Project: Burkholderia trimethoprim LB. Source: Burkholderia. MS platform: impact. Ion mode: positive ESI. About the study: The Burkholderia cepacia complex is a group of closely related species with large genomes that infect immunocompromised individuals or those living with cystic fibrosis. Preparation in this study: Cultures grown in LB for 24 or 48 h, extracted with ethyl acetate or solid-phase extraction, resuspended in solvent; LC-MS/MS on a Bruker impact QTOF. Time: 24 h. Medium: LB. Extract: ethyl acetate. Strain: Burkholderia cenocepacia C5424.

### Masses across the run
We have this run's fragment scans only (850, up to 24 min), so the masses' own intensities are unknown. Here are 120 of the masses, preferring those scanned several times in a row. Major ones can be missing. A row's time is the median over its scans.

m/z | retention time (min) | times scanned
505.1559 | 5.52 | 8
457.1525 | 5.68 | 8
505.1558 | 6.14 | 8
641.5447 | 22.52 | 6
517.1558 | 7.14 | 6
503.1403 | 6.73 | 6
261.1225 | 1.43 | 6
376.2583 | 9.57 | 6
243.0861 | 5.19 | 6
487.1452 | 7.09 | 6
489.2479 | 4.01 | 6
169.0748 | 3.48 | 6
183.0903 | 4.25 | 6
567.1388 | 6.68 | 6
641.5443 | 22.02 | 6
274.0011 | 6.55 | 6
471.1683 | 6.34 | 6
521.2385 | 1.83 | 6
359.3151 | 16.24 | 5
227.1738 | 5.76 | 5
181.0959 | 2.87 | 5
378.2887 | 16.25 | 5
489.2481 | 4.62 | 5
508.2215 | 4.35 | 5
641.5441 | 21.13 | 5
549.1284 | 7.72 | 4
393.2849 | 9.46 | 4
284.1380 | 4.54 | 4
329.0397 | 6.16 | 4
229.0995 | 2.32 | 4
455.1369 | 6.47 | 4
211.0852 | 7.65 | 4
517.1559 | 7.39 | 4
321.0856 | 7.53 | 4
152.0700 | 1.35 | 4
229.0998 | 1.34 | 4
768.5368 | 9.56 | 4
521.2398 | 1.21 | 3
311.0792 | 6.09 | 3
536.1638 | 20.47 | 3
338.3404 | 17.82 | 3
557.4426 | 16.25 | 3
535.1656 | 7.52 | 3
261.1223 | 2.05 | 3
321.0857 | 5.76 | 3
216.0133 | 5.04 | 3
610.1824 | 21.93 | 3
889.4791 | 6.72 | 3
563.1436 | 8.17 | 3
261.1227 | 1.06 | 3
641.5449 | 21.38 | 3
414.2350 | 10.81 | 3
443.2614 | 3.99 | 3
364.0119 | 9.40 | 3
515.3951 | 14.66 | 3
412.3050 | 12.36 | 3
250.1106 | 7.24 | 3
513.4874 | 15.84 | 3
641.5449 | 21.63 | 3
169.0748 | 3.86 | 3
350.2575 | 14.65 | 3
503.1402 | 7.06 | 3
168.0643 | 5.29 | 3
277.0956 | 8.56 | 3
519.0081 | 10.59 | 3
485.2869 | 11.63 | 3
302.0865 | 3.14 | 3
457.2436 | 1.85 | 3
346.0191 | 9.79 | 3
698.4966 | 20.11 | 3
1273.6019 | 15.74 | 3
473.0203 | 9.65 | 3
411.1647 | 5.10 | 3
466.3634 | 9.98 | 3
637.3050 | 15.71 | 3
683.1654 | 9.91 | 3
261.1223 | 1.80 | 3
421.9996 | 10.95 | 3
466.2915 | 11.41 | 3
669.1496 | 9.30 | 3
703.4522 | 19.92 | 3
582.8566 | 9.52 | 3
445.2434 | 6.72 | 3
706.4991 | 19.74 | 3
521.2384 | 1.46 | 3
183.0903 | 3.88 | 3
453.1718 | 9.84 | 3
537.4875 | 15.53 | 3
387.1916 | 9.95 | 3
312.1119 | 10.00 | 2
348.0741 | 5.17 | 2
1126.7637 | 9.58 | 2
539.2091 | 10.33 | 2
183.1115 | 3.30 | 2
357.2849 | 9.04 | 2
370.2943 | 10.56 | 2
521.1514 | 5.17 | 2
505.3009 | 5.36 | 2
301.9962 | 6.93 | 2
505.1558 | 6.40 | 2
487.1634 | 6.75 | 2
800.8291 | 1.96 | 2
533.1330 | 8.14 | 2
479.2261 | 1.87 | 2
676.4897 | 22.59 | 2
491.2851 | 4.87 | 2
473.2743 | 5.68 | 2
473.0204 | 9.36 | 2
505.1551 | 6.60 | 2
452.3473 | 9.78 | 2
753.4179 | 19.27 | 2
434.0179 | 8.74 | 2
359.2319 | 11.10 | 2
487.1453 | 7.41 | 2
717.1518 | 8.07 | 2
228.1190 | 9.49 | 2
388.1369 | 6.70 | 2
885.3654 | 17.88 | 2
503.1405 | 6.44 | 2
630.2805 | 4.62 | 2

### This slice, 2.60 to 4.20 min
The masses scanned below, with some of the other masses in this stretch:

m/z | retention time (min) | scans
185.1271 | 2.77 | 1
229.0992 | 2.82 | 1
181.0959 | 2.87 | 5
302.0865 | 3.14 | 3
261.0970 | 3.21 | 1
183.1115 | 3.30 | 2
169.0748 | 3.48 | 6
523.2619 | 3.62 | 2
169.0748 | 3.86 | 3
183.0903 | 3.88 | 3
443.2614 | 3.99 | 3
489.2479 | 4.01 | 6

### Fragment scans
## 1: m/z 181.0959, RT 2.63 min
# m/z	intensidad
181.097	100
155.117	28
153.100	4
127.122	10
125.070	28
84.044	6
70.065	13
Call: The ion is C9H13N2O2+. Estimated probability 0.99.
Peak assignments:
- m/z 70.065 C4H8N+
- m/z 84.044 C4H6NO+
- m/z 125.070 C6H9N2O+
- m/z 153.100 C8H13N2O+
- m/z 181.097 C9H13N2O2+ (precursor)

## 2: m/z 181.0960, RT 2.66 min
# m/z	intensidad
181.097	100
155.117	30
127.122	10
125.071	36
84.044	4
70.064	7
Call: The ion is C9H13N2O2+. Estimated probability 0.99.
Peak assignments:
- m/z 70.064 C4H8N+
- m/z 84.044 C4H6NO+
- m/z 125.071 C6H9N2O+
- m/z 181.097 C9H13N2O2+ (precursor)

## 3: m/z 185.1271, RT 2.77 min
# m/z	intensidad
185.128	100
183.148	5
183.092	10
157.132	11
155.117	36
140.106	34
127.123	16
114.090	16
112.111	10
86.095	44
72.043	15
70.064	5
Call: Likely formula C9H16N2O2 ([M+H]+, ion C9H17N2O2+). Estimated probability 0.92. Likely class: Carboxylic acids and derivatives.
Chance of each structure for C9H16N2O2 [M+H]+:
- 3-methyl-6-(2-methylpropyl)piperazine-2,5-dione, CC(C)CC1NC(=O)C(C)NC1=O 0.26
- 3-[(2S)-Butan-2-yl]-6-methylpiperazine-2,5-dione, CCC(C)C1NC(=O)C(C)NC1=O 0.09
- something else 0.65
Peak assignments:
- m/z 70.064 C4H8N+
- m/z 72.043 C3H6NO+
- m/z 86.095 C5H12N+
- m/z 112.111 C7H14N+
- m/z 114.090 C6H12NO+
- m/z 127.123 C7H15N2+
- m/z 140.106 C8H14NO+
- m/z 155.117 C8H15N2O+
- m/z 157.132 C8H17N2O+
- m/z 185.128 C9H17N2O2+ (precursor)

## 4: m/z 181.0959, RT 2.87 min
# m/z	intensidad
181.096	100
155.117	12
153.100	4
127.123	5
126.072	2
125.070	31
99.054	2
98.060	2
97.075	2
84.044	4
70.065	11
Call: The ion is C9H13N2O2+. Possibly formed in the source. Estimated probability 0.99.
Peak assignments:
- m/z 70.065 C4H8N+
- m/z 84.044 C4H6NO+
- m/z 97.075 C5H9N2+
- m/z 98.060 C5H8NO+
- m/z 99.054 C4H7N2O+
- m/z 125.070 C6H9N2O+
- m/z 153.100 C8H13N2O+
- m/z 181.096 C9H13N2O2+ (precursor)

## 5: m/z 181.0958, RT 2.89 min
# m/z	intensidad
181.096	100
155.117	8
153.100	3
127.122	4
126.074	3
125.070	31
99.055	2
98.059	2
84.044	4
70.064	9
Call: The ion is C9H13N2O2+. Estimated probability 0.99.
Peak assignments:
- m/z 70.064 C4H8N+
- m/z 84.044 C4H6NO+
- m/z 98.059 C5H8NO+
- m/z 99.055 C4H7N2O+
- m/z 125.070 C6H9N2O+
- m/z 153.100 C8H13N2O+
- m/z 181.096 C9H13N2O2+ (precursor)

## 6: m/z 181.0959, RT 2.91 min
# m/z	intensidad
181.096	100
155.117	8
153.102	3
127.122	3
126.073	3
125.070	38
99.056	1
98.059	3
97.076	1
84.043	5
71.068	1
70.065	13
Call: The ion is C9H13N2O2+. Estimated probability 0.99.
Peak assignments:
- m/z 70.065 C4H8N+
- m/z 84.043 C4H6NO+
- m/z 98.059 C5H8NO+
- m/z 125.070 C6H9N2O+
- m/z 153.102 C8H13N2O+
- m/z 181.096 C9H13N2O2+ (precursor)

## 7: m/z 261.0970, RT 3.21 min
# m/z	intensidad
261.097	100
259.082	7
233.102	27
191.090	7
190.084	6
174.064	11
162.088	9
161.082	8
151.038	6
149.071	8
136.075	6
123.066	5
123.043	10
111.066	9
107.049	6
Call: Likely formula C12H12N4O3 ([M+H]+, ion C12H13N4O3+). Estimated probability 0.94.
Chance of each structure for C12H12N4O3 [M+H]+:
- Nc1ncc(Cc2cc(O)c(C=O)c(O)c2)c(N)n1 (in silico) 0.16
- something else 0.84
Peak assignments:
- m/z 107.049 C7H7O+
- m/z 111.066 C4H7N4+
- m/z 123.043 C7H7O2+
- m/z 123.066 C5H7N4+
- m/z 136.075 C8H10NO+
- m/z 149.071 C8H9N2O+
- m/z 151.038 C8H7O3+
- m/z 161.082 C8H9N4+
- m/z 174.064 C9H8N3O+
- m/z 233.102 C11H13N4O2+
- m/z 261.097 C12H13N4O3+ (precursor)

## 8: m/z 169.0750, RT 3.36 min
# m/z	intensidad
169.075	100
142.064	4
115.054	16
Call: Tentatively Norharman, c1ccc2c(c1)[nH]c1cnccc12 (C11H8N2, [M+H]+). Estimated probability 0.54. Likely class: Indoles and derivatives.
Chance of each structure for C11H8N2 [M+H]+:
- Norharman, c1ccc2c(c1)[nH]c1cnccc12 0.54
- 5-Carboline, c1ccc2c(c1)[nH]c1ccncc12 0.04
- something else 0.42
Peak assignments:
- m/z 115.054 C9H7+
- m/z 142.064 C10H8N+
- m/z 169.075 C11H9N2+ (precursor)

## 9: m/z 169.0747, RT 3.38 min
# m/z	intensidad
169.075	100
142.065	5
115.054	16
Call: Tentatively Norharman, c1ccc2c(c1)[nH]c1cnccc12 (C11H8N2, [M+H]+). Estimated probability 0.54. Likely class: Indoles and derivatives.
Chance of each structure for C11H8N2 [M+H]+:
- Norharman, c1ccc2c(c1)[nH]c1cnccc12 0.54
- 5-Carboline, c1ccc2c(c1)[nH]c1ccncc12 0.04
- something else 0.42
Peak assignments:
- m/z 115.054 C9H7+
- m/z 142.065 C10H8N+
- m/z 169.075 C11H9N2+ (precursor)

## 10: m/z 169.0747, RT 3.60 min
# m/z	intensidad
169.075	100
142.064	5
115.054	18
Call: Tentatively Norharman, c1ccc2c(c1)[nH]c1cnccc12 (C11H8N2, [M+H]+). Estimated probability 0.54.
Chance of each structure for C11H8N2 [M+H]+:
- Norharman, c1ccc2c(c1)[nH]c1cnccc12 0.54
- 5-Carboline, c1ccc2c(c1)[nH]c1ccncc12 0.04
- something else 0.42
Peak assignments:
- m/z 115.054 C9H7+
- m/z 142.064 C10H8N+
- m/z 169.075 C11H9N2+ (precursor)

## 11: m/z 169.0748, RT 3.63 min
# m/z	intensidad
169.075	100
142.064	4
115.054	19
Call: Tentatively Norharman, c1ccc2c(c1)[nH]c1cnccc12 (C11H8N2, [M+H]+). Estimated probability 0.54. Likely class: Indoles and derivatives.
Chance of each structure for C11H8N2 [M+H]+:
- Norharman, c1ccc2c(c1)[nH]c1cnccc12 0.54
- 5-Carboline, c1ccc2c(c1)[nH]c1ccncc12 0.04
- something else 0.42
Peak assignments:
- m/z 115.054 C9H7+
- m/z 142.064 C10H8N+
- m/z 169.075 C11H9N2+ (precursor)

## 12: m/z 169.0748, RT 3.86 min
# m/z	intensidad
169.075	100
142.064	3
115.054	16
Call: Tentatively Norharman, c1ccc2c(c1)[nH]c1cnccc12 (C11H8N2, [M+H]+). Estimated probability 0.54.
Chance of each structure for C11H8N2 [M+H]+:
- Norharman, c1ccc2c(c1)[nH]c1cnccc12 0.54
- 5-Carboline, c1ccc2c(c1)[nH]c1ccncc12 0.04
- something else 0.42
Peak assignments:
- m/z 115.054 C9H7+
- m/z 142.064 C10H8N+
- m/z 169.075 C11H9N2+ (precursor)

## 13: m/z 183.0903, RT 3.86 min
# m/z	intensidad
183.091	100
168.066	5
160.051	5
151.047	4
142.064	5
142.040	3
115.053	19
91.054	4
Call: [M+H]+ of C12H10N2, probably Harman, Cc1nccc2c1[nH]c1ccccc12. Estimated probability 0.86.
Chance of each structure for C12H10N2 [M+H]+:
- Harman, Cc1nccc2c1[nH]c1ccccc12 0.86
- something else 0.14
Peak assignments:
- m/z 91.054 C7H7+
- m/z 115.053 C9H7+
- m/z 142.064 C10H8N+
- m/z 183.091 C12H11N2+ (precursor)

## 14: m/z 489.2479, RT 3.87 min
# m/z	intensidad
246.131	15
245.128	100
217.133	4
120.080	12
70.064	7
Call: The ion is C28H33N4O4+. Estimated probability 1.00.
Peak assignments:
- m/z 70.064 C4H8N+
- m/z 120.080 C8H10N+
- m/z 245.128 C14H17N2O2+

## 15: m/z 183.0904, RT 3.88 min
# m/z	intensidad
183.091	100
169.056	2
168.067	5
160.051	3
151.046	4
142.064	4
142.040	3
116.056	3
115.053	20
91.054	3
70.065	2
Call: [M+H]+ of C12H10N2: Harman, Cc1nccc2c1[nH]c1ccccc12. Estimated probability 0.92.
Chance of each structure for C12H10N2 [M+H]+:
- Harman, Cc1nccc2c1[nH]c1ccccc12 0.92
- something else 0.08
Peak assignments:
- m/z 91.054 C7H7+
- m/z 115.053 C9H7+
- m/z 142.064 C10H8N+
- m/z 183.091 C12H11N2+ (precursor)

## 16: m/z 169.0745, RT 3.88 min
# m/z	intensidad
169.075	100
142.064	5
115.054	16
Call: Tentatively Norharman, c1ccc2c(c1)[nH]c1cnccc12 (C11H8N2, [M+H]+). Estimated probability 0.54. Likely class: Indoles and derivatives.
Chance of each structure for C11H8N2 [M+H]+:
- Norharman, c1ccc2c(c1)[nH]c1cnccc12 0.54
- 5-Carboline, c1ccc2c(c1)[nH]c1ccncc12 0.04
- something else 0.42
Peak assignments:
- m/z 115.054 C9H7+
- m/z 142.064 C10H8N+
- m/z 169.075 C11H9N2+ (precursor)

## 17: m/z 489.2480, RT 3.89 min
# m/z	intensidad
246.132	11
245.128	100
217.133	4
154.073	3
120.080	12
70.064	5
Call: The ion is C28H33N4O4+. Estimated probability 1.00. Likely class: Carboxylic acids and derivatives.
Peak assignments:
- m/z 70.064 C4H8N+
- m/z 120.080 C8H10N+
- m/z 245.128 C14H17N2O2+

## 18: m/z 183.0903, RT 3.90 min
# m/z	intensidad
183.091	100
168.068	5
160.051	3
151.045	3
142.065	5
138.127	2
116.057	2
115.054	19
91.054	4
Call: [M+H]+ of C12H10N2: Harman, Cc1nccc2c1[nH]c1ccccc12. Estimated probability 0.90.
Chance of each structure for C12H10N2 [M+H]+:
- Harman, Cc1nccc2c1[nH]c1ccccc12 0.90
- something else 0.10
Peak assignments:
- m/z 91.054 C7H7+
- m/z 115.054 C9H7+
- m/z 142.065 C10H8N+
- m/z 183.091 C12H11N2+ (precursor)

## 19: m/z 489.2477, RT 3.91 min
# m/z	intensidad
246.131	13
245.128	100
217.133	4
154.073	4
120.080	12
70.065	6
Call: The ion is C28H33N4O4+. Estimated probability 1.00.
Peak assignments:
- m/z 70.065 C4H8N+
- m/z 120.080 C8H10N+
- m/z 217.133 C13H17N2O+
- m/z 245.128 C14H17N2O2+

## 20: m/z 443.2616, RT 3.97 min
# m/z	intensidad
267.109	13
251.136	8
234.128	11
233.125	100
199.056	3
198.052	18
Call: The ion is C22H36N4NaO4+. Estimated probability 0.97.

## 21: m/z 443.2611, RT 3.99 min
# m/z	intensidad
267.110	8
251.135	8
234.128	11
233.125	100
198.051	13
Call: The ion is C22H36N4NaO4+. Estimated probability 0.97.
Peak assignments:
- m/z 251.135 C11H20N2NaO3+

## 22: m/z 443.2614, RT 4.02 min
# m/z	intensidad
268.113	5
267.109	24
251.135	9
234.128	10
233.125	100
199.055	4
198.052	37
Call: The ion is C22H36N4NaO4+. Estimated probability 0.97.
Peak assignments:
- m/z 251.135 C11H20N2NaO3+

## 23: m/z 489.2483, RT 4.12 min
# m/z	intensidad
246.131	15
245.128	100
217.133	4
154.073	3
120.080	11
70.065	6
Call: The ion is C28H33N4O4+. Estimated probability 1.00.
Peak assignments:
- m/z 70.065 C4H8N+
- m/z 120.080 C8H10N+
- m/z 245.128 C14H17N2O2+

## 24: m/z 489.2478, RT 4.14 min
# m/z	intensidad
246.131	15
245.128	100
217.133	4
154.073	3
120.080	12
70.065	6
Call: The ion is C28H33N4O4+. Estimated probability 1.00. Likely class: Carboxylic acids and derivatives.
Peak assignments:
- m/z 70.065 C4H8N+
- m/z 120.080 C8H10N+
- m/z 245.128 C14H17N2O2+

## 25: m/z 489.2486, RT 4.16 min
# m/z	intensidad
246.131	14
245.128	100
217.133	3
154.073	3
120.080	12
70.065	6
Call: The ion is C28H33N4O4+. Estimated probability 1.00. Likely class: Carboxylic acids and derivatives.
Peak assignments:
- m/z 70.065 C4H8N+
- m/z 120.080 C8H10N+
- m/z 245.128 C14H17N2O2+

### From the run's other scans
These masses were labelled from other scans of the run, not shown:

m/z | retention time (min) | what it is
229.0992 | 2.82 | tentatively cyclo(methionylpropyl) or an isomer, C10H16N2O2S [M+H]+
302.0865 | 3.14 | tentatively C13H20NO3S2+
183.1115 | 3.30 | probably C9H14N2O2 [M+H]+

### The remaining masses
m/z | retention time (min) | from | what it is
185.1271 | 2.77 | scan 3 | probably C9H16N2O2 [M+H]+
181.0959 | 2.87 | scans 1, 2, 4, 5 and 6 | C9H13N2O2+
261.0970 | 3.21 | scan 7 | probably C12H12N4O3 [M+H]+
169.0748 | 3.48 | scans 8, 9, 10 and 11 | tentatively Norharman, C11H8N2 [M+H]+
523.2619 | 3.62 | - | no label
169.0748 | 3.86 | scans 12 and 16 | tentatively Norharman, C11H8N2 [M+H]+
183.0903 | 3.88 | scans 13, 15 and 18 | likely Harman, C12H10N2 [M+H]+
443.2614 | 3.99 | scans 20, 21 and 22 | C22H36N4NaO4+
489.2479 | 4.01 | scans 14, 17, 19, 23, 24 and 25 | C28H33N4O4+